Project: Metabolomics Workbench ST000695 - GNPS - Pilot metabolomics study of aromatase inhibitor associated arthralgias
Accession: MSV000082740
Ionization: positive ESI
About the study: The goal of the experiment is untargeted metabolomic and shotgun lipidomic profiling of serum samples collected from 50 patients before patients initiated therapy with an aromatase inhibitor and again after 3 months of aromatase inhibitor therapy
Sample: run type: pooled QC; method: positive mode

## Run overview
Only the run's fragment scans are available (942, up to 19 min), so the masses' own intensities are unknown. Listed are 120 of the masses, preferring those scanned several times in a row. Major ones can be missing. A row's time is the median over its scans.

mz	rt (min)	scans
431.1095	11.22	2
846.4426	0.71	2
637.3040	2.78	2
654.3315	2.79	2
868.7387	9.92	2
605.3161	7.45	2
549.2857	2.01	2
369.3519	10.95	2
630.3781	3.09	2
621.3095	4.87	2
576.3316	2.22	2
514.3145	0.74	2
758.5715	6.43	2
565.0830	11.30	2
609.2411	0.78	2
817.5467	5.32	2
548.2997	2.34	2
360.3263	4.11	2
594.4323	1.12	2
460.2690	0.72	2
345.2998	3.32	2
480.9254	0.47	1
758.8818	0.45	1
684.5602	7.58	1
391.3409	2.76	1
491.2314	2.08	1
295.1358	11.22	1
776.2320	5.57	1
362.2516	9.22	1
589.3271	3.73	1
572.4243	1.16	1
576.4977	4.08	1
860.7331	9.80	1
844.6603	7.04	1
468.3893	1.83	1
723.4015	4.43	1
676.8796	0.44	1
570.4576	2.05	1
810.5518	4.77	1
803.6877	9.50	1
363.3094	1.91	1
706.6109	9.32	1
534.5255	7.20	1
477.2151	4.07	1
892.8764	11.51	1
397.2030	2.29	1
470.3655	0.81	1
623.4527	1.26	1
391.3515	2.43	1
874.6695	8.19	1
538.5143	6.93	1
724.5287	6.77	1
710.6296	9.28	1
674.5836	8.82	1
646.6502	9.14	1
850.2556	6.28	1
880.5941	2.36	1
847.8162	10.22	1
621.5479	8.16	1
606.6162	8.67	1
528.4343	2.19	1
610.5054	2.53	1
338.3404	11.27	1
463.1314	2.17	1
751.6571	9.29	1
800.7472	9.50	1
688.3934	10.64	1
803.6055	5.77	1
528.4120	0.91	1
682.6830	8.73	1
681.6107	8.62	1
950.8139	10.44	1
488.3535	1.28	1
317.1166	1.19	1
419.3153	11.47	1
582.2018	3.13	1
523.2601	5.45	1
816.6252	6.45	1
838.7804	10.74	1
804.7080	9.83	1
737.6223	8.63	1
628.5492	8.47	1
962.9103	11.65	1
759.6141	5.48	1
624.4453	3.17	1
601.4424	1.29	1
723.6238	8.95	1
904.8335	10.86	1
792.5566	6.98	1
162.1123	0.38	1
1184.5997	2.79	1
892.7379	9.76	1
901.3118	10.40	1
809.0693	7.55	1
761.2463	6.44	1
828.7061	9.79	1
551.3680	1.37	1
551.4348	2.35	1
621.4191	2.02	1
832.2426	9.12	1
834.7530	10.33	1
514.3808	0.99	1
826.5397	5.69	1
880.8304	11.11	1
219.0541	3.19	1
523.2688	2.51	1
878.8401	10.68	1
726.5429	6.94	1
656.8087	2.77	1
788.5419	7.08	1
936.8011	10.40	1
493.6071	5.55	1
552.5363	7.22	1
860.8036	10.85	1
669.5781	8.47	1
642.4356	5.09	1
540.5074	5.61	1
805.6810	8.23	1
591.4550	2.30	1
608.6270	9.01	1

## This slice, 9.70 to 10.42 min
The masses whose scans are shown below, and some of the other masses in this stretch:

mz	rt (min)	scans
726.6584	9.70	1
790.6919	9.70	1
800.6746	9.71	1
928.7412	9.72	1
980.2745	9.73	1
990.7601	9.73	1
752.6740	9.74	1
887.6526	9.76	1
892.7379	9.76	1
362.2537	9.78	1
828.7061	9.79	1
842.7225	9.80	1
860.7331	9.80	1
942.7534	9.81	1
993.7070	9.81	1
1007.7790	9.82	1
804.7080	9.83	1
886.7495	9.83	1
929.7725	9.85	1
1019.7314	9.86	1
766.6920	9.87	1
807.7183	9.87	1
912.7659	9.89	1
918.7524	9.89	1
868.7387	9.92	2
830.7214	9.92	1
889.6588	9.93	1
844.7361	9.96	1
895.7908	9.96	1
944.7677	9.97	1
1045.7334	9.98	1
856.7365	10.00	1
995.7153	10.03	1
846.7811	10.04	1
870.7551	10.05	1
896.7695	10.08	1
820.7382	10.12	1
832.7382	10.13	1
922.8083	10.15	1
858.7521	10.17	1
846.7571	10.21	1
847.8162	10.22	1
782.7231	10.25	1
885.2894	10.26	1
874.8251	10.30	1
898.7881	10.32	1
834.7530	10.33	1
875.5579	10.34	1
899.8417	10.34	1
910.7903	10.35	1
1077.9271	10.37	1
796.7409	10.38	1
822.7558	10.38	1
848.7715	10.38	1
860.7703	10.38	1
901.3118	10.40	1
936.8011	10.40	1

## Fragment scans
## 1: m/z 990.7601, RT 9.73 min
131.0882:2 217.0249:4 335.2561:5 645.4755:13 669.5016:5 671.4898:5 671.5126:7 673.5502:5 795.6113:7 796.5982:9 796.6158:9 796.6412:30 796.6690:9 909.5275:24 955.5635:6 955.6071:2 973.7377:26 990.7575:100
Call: Tentative composition C65H100NO6+. This scan alone may not settle the call.
Peak formulas, by exact mass:
  990.7575 C65H100NO6+ (precursor)
  796.6690 C55H88O3+•
  796.6158 C57H80O2+•
  796.5982 C53H80O5+•
  671.4898 C44H65NO4+•
  669.5016 C49H65O+
  645.4755 C42H63NO4+•

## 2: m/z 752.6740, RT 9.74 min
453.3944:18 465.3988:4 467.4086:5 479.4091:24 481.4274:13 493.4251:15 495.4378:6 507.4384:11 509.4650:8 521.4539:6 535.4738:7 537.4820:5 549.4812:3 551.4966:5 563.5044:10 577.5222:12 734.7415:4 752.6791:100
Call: Lipid: TG 43:1 (C46H86O6, [M+NH4]+). Sum composition; the individual chains are not resolved.
Peak formulas, by exact mass:
  752.6791 C46H90NO6+ (precursor)
  577.5222 C37H69O4+
  563.5044 C36H67O4+
  535.4738 C34H63O4+
  521.4539 C33H61O4+
  507.4384 C32H59O4+
  493.4251 C31H57O4+
  481.4274 C30H57O4+
  479.4091 C30H55O4+
  467.4086 C29H55O4+
  453.3944 C28H53O4+

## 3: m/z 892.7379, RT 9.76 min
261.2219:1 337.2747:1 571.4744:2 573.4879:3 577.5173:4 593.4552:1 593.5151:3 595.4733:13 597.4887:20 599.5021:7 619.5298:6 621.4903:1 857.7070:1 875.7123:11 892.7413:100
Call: [M+NH4]+ of TG 54:8, C57H94O6 (rule-based lipid annotation). Only the total of carbons and double bonds is known.
Peak formulas, by exact mass:
  892.7413 C57H98NO6+ (precursor)
  875.7123 C57H95O6+ (loss of NH3)
  857.7070 C57H93O5+ (loss of H2O + NH3)
  621.4903 C41H65O4+
  619.5298 C39H71O5+
  599.5021 C39H67O4+
  597.4887 C39H65O4+
  595.4733 C39H63O4+
  593.5151 C37H69O5+
  593.4552 C39H61O4+
  577.5173 C37H69O4+
  573.4879 C37H65O4+
  571.4744 C37H63O4+
  337.2747 C21H37O3+
  261.2219 C18H29O+

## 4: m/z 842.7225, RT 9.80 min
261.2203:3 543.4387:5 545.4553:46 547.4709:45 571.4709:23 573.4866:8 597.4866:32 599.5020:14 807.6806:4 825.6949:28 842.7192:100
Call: [M+NH4]+ of TG 50:5, C53H92O6 (rule-based lipid annotation). Only the total of carbons and double bonds is known.
Peak formulas, by exact mass:
  842.7192 C53H96NO6+ (precursor)
  825.6949 C53H93O6+ (loss of NH3)
  599.5020 C39H67O4+
  597.4866 C39H65O4+
  573.4866 C37H65O4+
  571.4709 C37H63O4+
  547.4709 C35H63O4+
  545.4553 C35H61O4+
  543.4387 C35H59O4+
  261.2203 C18H29O+

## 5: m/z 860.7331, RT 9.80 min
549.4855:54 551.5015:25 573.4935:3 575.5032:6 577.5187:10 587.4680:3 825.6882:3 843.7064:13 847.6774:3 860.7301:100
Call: Ion C53H98NO7+, likely [M+NH4]+ of C53H94O7; structure open.
Peak formulas, by exact mass:
  860.7301 C53H98NO7+ (precursor)
  843.7064 C53H95O7+ (loss of NH3)
  587.4680 C37H63O5+
  577.5187 C37H69O4+
  575.5032 C37H67O4+
  551.5015 C35H67O4+
  549.4855 C35H65O4+

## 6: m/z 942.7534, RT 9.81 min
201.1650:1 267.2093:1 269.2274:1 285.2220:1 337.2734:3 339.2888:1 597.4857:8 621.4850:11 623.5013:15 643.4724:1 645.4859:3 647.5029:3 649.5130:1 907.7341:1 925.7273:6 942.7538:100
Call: Level 3: TG 58:11 | C61H96O6 | [M+NH4]+.
Peak formulas, by exact mass:
  942.7538 C61H100NO6+ (precursor)
  925.7273 C61H97O6+ (loss of NH3)
  647.5029 C43H67O4+
  645.4859 C43H65O4+
  643.4724 C43H63O4+
  623.5013 C41H67O4+
  621.4850 C41H65O4+
  597.4857 C39H65O4+
  339.2888 C21H39O3+
  337.2734 C21H37O3+
  285.2220 C20H29O+
  269.2274 C20H29+
  267.2093 C20H27+
  201.1650 C15H21+

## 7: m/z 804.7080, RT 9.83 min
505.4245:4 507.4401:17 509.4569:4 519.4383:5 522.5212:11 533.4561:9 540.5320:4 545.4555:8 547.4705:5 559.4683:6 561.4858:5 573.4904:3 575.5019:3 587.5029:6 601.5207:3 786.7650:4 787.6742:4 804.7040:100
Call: The ion is C50H94NO6+. Likely class: Glycerolipids.
Peak formulas, by exact mass:
  804.7040 C50H94NO6+ (precursor)
  601.5207 C39H69O4+
  587.5029 C38H67O4+
  575.5019 C37H67O4+
  573.4904 C37H65O4+
  561.4858 C36H65O4+
  547.4705 C35H63O4+
  545.4555 C35H61O4+
  540.5320 C34H70NO3+
  533.4561 C34H61O4+
  519.4383 C33H59O4+
  509.4569 C32H61O4+
  507.4401 C32H59O4+
  505.4245 C32H57O4+

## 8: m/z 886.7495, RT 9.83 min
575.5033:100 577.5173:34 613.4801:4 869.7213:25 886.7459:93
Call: Tentative composition C55H100NO7+.
Peak formulas, by exact mass:
  886.7459 C55H100NO7+ (precursor)
  869.7213 C55H97O7+ (loss of NH3)
  613.4801 C39H65O5+
  577.5173 C37H69O4+
  575.5033 C37H67O4+

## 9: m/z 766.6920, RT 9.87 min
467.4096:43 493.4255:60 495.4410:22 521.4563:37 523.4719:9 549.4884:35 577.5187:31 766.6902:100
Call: Lipid: TG 44:1 (C47H88O6, [M+NH4]+).
Peak formulas, by exact mass:
  766.6902 C47H92NO6+ (precursor)
  577.5187 C37H69O4+
  549.4884 C35H65O4+
  523.4719 C33H63O4+
  521.4563 C33H61O4+
  495.4410 C31H59O4+
  493.4255 C31H57O4+
  467.4096 C29H55O4+

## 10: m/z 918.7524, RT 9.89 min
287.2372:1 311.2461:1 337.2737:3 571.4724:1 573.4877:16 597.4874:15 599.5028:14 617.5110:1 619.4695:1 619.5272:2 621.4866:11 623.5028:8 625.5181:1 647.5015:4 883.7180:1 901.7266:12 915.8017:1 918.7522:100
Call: Lipid: TG 56:9 (C59H96O6, [M+NH4]+).
Peak formulas, by exact mass:
  918.7522 C59H100NO6+ (precursor)
  901.7266 C59H97O6+ (loss of NH3)
  883.7180 C59H95O5+ (loss of H2O + NH3)
  647.5015 C43H67O4+
  625.5181 C41H69O4+
  623.5028 C41H67O4+
  621.4866 C41H65O4+
  619.5272 C39H71O5+
  619.4695 C41H63O4+
  617.5110 C39H69O5+
  599.5028 C39H67O4+
  597.4874 C39H65O4+
  573.4877 C37H65O4+
  571.4724 C37H63O4+
  337.2737 C21H37O3+
  287.2372 C20H31O+

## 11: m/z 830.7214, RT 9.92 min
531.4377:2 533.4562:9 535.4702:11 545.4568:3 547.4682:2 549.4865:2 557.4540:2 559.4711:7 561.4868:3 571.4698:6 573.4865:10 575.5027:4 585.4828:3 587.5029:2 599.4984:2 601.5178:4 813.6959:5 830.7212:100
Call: triacylglycerol; TG 49:4; C52H92O6; [M+NH4]+. Sum composition; the individual chains are not resolved.
Peak formulas, by exact mass:
  830.7212 C52H96NO6+ (precursor)
  813.6959 C52H93O6+ (loss of NH3)
  601.5178 C39H69O4+
  587.5029 C38H67O4+
  575.5027 C37H67O4+
  573.4865 C37H65O4+
  571.4698 C37H63O4+
  561.4868 C36H65O4+
  559.4711 C36H63O4+
  557.4540 C36H61O4+
  549.4865 C35H65O4+
  545.4568 C35H61O4+
  535.4702 C34H63O4+
  533.4562 C34H61O4+
  531.4377 C34H59O4+

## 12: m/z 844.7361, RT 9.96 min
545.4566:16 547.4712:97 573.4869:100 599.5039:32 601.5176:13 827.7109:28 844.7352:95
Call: [M+NH4]+ of TG 50:4, C53H94O6 (rule-based lipid annotation). Only the total of carbons and double bonds is known.
Peak formulas, by exact mass:
  844.7352 C53H98NO6+ (precursor)
  827.7109 C53H95O6+ (loss of NH3)
  601.5176 C39H69O4+
  599.5039 C39H67O4+
  573.4869 C37H65O4+
  547.4712 C35H63O4+
  545.4566 C35H61O4+

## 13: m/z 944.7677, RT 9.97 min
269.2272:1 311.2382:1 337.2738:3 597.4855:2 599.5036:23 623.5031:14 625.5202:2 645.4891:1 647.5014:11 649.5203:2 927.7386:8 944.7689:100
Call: Lipid: TG 58:10 (C61H98O6, [M+NH4]+).
Peak formulas, by exact mass:
  944.7689 C61H102NO6+ (precursor)
  927.7386 C61H99O6+ (loss of NH3)
  649.5203 C43H69O4+
  647.5014 C43H67O4+
  645.4891 C43H65O4+
  625.5202 C41H69O4+
  623.5031 C41H67O4+
  599.5036 C39H67O4+
  597.4855 C39H65O4+
  337.2738 C21H37O3+
  311.2382 C22H31O+
  269.2272 C20H29+

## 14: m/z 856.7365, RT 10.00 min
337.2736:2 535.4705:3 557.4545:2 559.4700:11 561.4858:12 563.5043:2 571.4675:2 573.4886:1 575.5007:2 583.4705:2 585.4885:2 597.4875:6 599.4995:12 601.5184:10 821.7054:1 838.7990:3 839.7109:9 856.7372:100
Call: Level 3: TG 51:5 | C54H94O6 | [M+NH4]+. Only the total of carbons and double bonds is known.
Peak formulas, by exact mass:
  856.7372 C54H98NO6+ (precursor)
  839.7109 C54H95O6+ (loss of NH3)
  821.7054 C54H93O5+ (loss of H2O + NH3)
  601.5184 C39H69O4+
  597.4875 C39H65O4+
  585.4885 C38H65O4+
  583.4705 C38H63O4+
  575.5007 C37H67O4+
  573.4886 C37H65O4+
  563.5043 C36H67O4+
  561.4858 C36H65O4+
  559.4700 C36H63O4+
  557.4545 C36H61O4+
  535.4705 C34H63O4+
  337.2736 C21H37O3+

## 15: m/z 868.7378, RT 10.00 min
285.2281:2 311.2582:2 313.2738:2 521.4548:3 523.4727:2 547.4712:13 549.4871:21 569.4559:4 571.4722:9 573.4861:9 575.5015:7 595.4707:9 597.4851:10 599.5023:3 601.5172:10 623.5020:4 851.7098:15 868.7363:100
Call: Lipid: TG 52:6 (C55H94O6, [M+NH4]+). Only the total of carbons and double bonds is known.
Peak formulas, by exact mass:
  868.7363 C55H98NO6+ (precursor)
  851.7098 C55H95O6+ (loss of NH3)
  623.5020 C41H67O4+
  601.5172 C39H69O4+
  599.5023 C39H67O4+
  597.4851 C39H65O4+
  595.4707 C39H63O4+
  575.5015 C37H67O4+
  573.4861 C37H65O4+
  571.4722 C37H63O4+
  569.4559 C37H61O4+
  549.4871 C35H65O4+
  547.4712 C35H63O4+
  523.4727 C33H63O4+
  521.4548 C33H61O4+
  313.2738 C19H37O3+
  311.2582 C19H35O3+

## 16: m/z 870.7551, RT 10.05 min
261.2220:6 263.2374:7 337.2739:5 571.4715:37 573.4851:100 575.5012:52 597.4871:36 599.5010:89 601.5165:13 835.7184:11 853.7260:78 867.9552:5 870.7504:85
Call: Level 3: TG 52:5 | C55H96O6 | [M+NH4]+.
Peak formulas, by exact mass:
  870.7504 C55H100NO6+ (precursor)
  853.7260 C55H97O6+ (loss of NH3)
  835.7184 C55H95O5+ (loss of H2O + NH3)
  601.5165 C39H69O4+
  599.5010 C39H67O4+
  597.4871 C39H65O4+
  575.5012 C37H67O4+
  573.4851 C37H65O4+
  571.4715 C37H63O4+
  337.2739 C21H37O3+
  263.2374 C18H31O+
  261.2220 C18H29O+

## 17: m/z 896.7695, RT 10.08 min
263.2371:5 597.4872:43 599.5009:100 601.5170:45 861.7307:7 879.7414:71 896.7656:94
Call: [M+NH4]+ of TG 54:6, C57H98O6 (rule-based lipid annotation). Sum composition; the individual chains are not resolved.
Peak formulas, by exact mass:
  896.7656 C57H102NO6+ (precursor)
  879.7414 C57H99O6+ (loss of NH3)
  861.7307 C57H97O5+ (loss of H2O + NH3)
  601.5170 C39H69O4+
  599.5009 C39H67O4+
  597.4872 C39H65O4+
  263.2371 C18H31O+

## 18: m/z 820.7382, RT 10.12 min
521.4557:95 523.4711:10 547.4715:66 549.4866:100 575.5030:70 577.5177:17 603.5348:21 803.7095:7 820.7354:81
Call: triacylglycerol; TG 48:2; C51H94O6; [M+NH4]+.
Peak formulas, by exact mass:
  820.7354 C51H98NO6+ (precursor)
  803.7095 C51H95O6+ (loss of NH3)
  603.5348 C39H71O4+
  577.5177 C37H69O4+
  575.5030 C37H67O4+
  549.4866 C35H65O4+
  547.4715 C35H63O4+
  523.4711 C33H63O4+
  521.4557 C33H61O4+

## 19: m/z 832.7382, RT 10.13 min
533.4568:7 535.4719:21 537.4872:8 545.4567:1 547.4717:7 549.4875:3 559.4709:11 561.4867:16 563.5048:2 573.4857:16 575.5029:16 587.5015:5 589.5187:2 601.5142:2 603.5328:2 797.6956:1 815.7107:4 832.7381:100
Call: triacylglycerol; TG 49:3; C52H94O6; [M+NH4]+. Only the total of carbons and double bonds is known.
Peak formulas, by exact mass:
  832.7381 C52H98NO6+ (precursor)
  815.7107 C52H95O6+ (loss of NH3)
  603.5328 C39H71O4+
  589.5187 C38H69O4+
  587.5015 C38H67O4+
  575.5029 C37H67O4+
  573.4857 C37H65O4+
  563.5048 C36H67O4+
  561.4867 C36H65O4+
  559.4709 C36H63O4+
  549.4875 C35H65O4+
  547.4717 C35H63O4+
  545.4567 C35H61O4+
  537.4872 C34H65O4+
  535.4719 C34H63O4+
  533.4568 C34H61O4+

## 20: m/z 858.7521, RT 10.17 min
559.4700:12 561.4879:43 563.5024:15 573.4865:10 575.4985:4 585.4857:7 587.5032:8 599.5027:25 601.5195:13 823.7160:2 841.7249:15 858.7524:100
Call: Level 3: TG 51:4 | C54H96O6 | [M+NH4]+.
Peak formulas, by exact mass:
  858.7524 C54H100NO6+ (precursor)
  841.7249 C54H97O6+ (loss of NH3)
  823.7160 C54H95O5+ (loss of H2O + NH3)
  601.5195 C39H69O4+
  599.5027 C39H67O4+
  587.5032 C38H67O4+
  585.4857 C38H65O4+
  573.4865 C37H65O4+
  563.5024 C36H67O4+
  561.4879 C36H65O4+
  559.4700 C36H63O4+

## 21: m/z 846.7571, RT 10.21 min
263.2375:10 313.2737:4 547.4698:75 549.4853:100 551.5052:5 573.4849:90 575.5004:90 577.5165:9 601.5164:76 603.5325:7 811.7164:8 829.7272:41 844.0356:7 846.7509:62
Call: Level 3: TG 50:3 | C53H96O6 | [M+NH4]+. Sum composition; the individual chains are not resolved.
Peak formulas, by exact mass:
  846.7509 C53H100NO6+ (precursor)
  829.7272 C53H97O6+ (loss of NH3)
  811.7164 C53H95O5+ (loss of H2O + NH3)
  603.5325 C39H71O4+
  601.5164 C39H69O4+
  577.5165 C37H69O4+
  575.5004 C37H67O4+
  573.4849 C37H65O4+
  551.5052 C35H67O4+
  549.4853 C35H65O4+
  547.4698 C35H63O4+
  313.2737 C19H37O3+
  263.2375 C18H31O+

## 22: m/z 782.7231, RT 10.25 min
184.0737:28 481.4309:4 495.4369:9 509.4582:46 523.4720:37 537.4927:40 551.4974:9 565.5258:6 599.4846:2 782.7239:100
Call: triacylglycerol; TG 45:0; C48H92O6; [M+NH4]+.
Peak formulas, by exact mass:
  782.7239 C48H96NO6+ (precursor)
  537.4927 C34H65O4+
  523.4720 C33H63O4+
  509.4582 C32H61O4+

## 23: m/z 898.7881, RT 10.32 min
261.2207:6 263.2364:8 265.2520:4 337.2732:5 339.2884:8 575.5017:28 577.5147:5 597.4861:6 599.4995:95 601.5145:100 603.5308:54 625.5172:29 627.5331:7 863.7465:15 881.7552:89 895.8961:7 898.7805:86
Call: triacylglycerol; TG 54:5; C57H100O6; [M+NH4]+.
Peak formulas, by exact mass:
  898.7805 C57H104NO6+ (precursor)
  881.7552 C57H101O6+ (loss of NH3)
  863.7465 C57H99O5+ (loss of H2O + NH3)
  627.5331 C41H71O4+
  625.5172 C41H69O4+
  597.4861 C39H65O4+
  575.5017 C37H67O4+
  339.2884 C21H39O3+
  337.2732 C21H37O3+
  265.2520 C18H33O+
  263.2364 C18H31O+
  261.2207 C18H29O+

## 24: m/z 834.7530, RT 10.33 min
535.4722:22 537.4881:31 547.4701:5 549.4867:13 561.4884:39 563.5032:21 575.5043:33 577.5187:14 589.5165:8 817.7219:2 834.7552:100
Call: Lipid: TG 49:2 (C52H96O6, [M+NH4]+). Only the total of carbons and double bonds is known.
Peak formulas, by exact mass:
  834.7552 C52H100NO6+ (precursor)
  589.5165 C38H69O4+
  577.5187 C37H69O4+
  575.5043 C37H67O4+
  563.5032 C36H67O4+
  561.4884 C36H65O4+
  549.4867 C35H65O4+
  547.4701 C35H63O4+
  537.4881 C34H65O4+
  535.4722 C34H63O4+

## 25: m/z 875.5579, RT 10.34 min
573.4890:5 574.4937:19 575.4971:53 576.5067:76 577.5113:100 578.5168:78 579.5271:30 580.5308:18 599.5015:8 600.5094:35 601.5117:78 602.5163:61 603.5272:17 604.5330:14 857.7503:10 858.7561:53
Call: Tentative composition C46H84O13P+. The call may need more than this one scan.
Peak formulas, by exact mass:
  600.5094 C39H68O4+•
  599.5015 C39H67O4+
  574.4937 C37H66O4+•
  573.4890 C37H65O4+

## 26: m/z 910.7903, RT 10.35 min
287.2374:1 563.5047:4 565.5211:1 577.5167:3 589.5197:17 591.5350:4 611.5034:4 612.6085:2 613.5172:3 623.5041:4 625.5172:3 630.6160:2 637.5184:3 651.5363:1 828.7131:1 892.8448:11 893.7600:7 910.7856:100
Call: Lipid: TG 55:6 (C58H100O6, [M+NH4]+). Only the total of carbons and double bonds is known.
Peak formulas, by exact mass:
  910.7856 C58H104NO6+ (precursor)
  893.7600 C58H101O6+ (loss of NH3)
  828.7131 C52H94NO6+ (loss of C6H10)
  651.5363 C43H71O4+
  637.5184 C42H69O4+
  630.6160 C42H80NO2+
  625.5172 C41H69O4+
  623.5041 C41H67O4+
  613.5172 C40H69O4+
  612.6085 C42H78NO+
  611.5034 C40H67O4+
  591.5350 C38H71O4+
  589.5197 C38H69O4+
  577.5167 C37H69O4+
  565.5211 C36H69O4+
  563.5047 C36H67O4+
  287.2374 C20H31O+

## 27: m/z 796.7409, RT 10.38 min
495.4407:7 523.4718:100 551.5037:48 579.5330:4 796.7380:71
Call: Lipid: TG 46:0 (C49H94O6, [M+NH4]+).
Peak formulas, by exact mass:
  796.7380 C49H98NO6+ (precursor)
  579.5330 C37H71O4+
  551.5037 C35H67O4+
  523.4718 C33H63O4+
  495.4407 C31H59O4+

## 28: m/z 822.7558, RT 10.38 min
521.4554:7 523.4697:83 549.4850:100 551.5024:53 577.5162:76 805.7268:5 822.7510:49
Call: Level 3: TG 48:1 | C51H96O6 | [M+NH4]+. Sum composition; the individual chains are not resolved.
Peak formulas, by exact mass:
  822.7510 C51H100NO6+ (precursor)
  805.7268 C51H97O6+ (loss of NH3)
  577.5162 C37H69O4+
  551.5024 C35H67O4+
  549.4850 C35H65O4+
  523.4697 C33H63O4+
  521.4554 C33H61O4+

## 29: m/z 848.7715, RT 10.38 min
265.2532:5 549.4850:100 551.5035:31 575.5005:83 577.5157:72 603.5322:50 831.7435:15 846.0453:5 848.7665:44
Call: Level 3: TG 50:2 | C53H98O6 | [M+NH4]+. Sum composition; the individual chains are not resolved.
Peak formulas, by exact mass:
  848.7665 C53H102NO6+ (precursor)
  831.7435 C53H99O6+ (loss of NH3)
  603.5322 C39H71O4+
  575.5005 C37H67O4+
  551.5035 C35H67O4+
  549.4850 C35H65O4+
  265.2532 C18H33O+

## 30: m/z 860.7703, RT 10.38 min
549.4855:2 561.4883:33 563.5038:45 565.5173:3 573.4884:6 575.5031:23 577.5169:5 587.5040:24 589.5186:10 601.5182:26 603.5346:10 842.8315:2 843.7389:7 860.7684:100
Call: Lipid: TG 51:3 (C54H98O6, [M+NH4]+). Sum composition; the individual chains are not resolved.
Peak formulas, by exact mass:
  860.7684 C54H102NO6+ (precursor)
  843.7389 C54H99O6+ (loss of NH3)
  603.5346 C39H71O4+
  601.5182 C39H69O4+
  589.5186 C38H69O4+
  587.5040 C38H67O4+
  577.5169 C37H69O4+
  575.5031 C37H67O4+
  573.4884 C37H65O4+
  565.5173 C36H69O4+
  563.5038 C36H67O4+
  561.4883 C36H65O4+
  549.4855 C35H65O4+

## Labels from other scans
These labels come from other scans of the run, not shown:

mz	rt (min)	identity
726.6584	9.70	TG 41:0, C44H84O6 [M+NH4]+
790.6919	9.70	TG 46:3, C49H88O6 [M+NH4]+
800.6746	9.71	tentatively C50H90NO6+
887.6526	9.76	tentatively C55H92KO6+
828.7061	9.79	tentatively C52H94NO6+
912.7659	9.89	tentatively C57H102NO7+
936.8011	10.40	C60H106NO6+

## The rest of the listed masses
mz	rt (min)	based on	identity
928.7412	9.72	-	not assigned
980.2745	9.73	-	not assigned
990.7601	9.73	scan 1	tentatively C65H100NO6+
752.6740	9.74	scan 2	TG 43:1, C46H86O6 [M+NH4]+
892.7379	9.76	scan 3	TG 54:8, C57H94O6 [M+NH4]+
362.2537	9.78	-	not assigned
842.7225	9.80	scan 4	TG 50:5, C53H92O6 [M+NH4]+
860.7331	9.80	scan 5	probably C53H94O7 [M+NH4]+
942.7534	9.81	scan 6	TG 58:11, C61H96O6 [M+NH4]+
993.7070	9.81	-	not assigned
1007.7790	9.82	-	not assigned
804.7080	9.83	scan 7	C50H94NO6+
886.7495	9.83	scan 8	tentatively C55H100NO7+
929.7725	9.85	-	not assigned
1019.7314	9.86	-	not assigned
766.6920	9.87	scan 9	TG 44:1, C47H88O6 [M+NH4]+
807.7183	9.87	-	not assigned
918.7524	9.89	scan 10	TG 56:9, C59H96O6 [M+NH4]+
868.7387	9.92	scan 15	TG 52:6, C55H94O6 [M+NH4]+
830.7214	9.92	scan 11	TG 49:4, C52H92O6 [M+NH4]+
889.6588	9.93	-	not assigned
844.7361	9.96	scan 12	TG 50:4, C53H94O6 [M+NH4]+
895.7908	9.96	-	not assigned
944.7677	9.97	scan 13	TG 58:10, C61H98O6 [M+NH4]+
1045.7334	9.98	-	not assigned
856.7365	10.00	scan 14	TG 51:5, C54H94O6 [M+NH4]+
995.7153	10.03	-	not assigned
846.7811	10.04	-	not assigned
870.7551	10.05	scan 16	TG 52:5, C55H96O6 [M+NH4]+
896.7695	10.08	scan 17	TG 54:6, C57H98O6 [M+NH4]+
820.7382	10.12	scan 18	TG 48:2, C51H94O6 [M+NH4]+
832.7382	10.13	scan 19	TG 49:3, C52H94O6 [M+NH4]+
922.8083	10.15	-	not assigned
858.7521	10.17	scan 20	TG 51:4, C54H96O6 [M+NH4]+
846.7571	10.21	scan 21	TG 50:3, C53H96O6 [M+NH4]+
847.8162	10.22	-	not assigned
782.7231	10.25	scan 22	TG 45:0, C48H92O6 [M+NH4]+
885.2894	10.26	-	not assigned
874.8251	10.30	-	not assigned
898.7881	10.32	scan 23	TG 54:5, C57H100O6 [M+NH4]+
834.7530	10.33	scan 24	TG 49:2, C52H96O6 [M+NH4]+
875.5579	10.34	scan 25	tentatively C46H84O13P+
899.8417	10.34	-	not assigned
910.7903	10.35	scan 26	TG 55:6, C58H100O6 [M+NH4]+
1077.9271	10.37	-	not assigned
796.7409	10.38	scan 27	TG 46:0, C49H94O6 [M+NH4]+
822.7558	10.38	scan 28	TG 48:1, C51H96O6 [M+NH4]+
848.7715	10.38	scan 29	TG 50:2, C53H98O6 [M+NH4]+
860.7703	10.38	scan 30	TG 51:3, C54H98O6 [M+NH4]+
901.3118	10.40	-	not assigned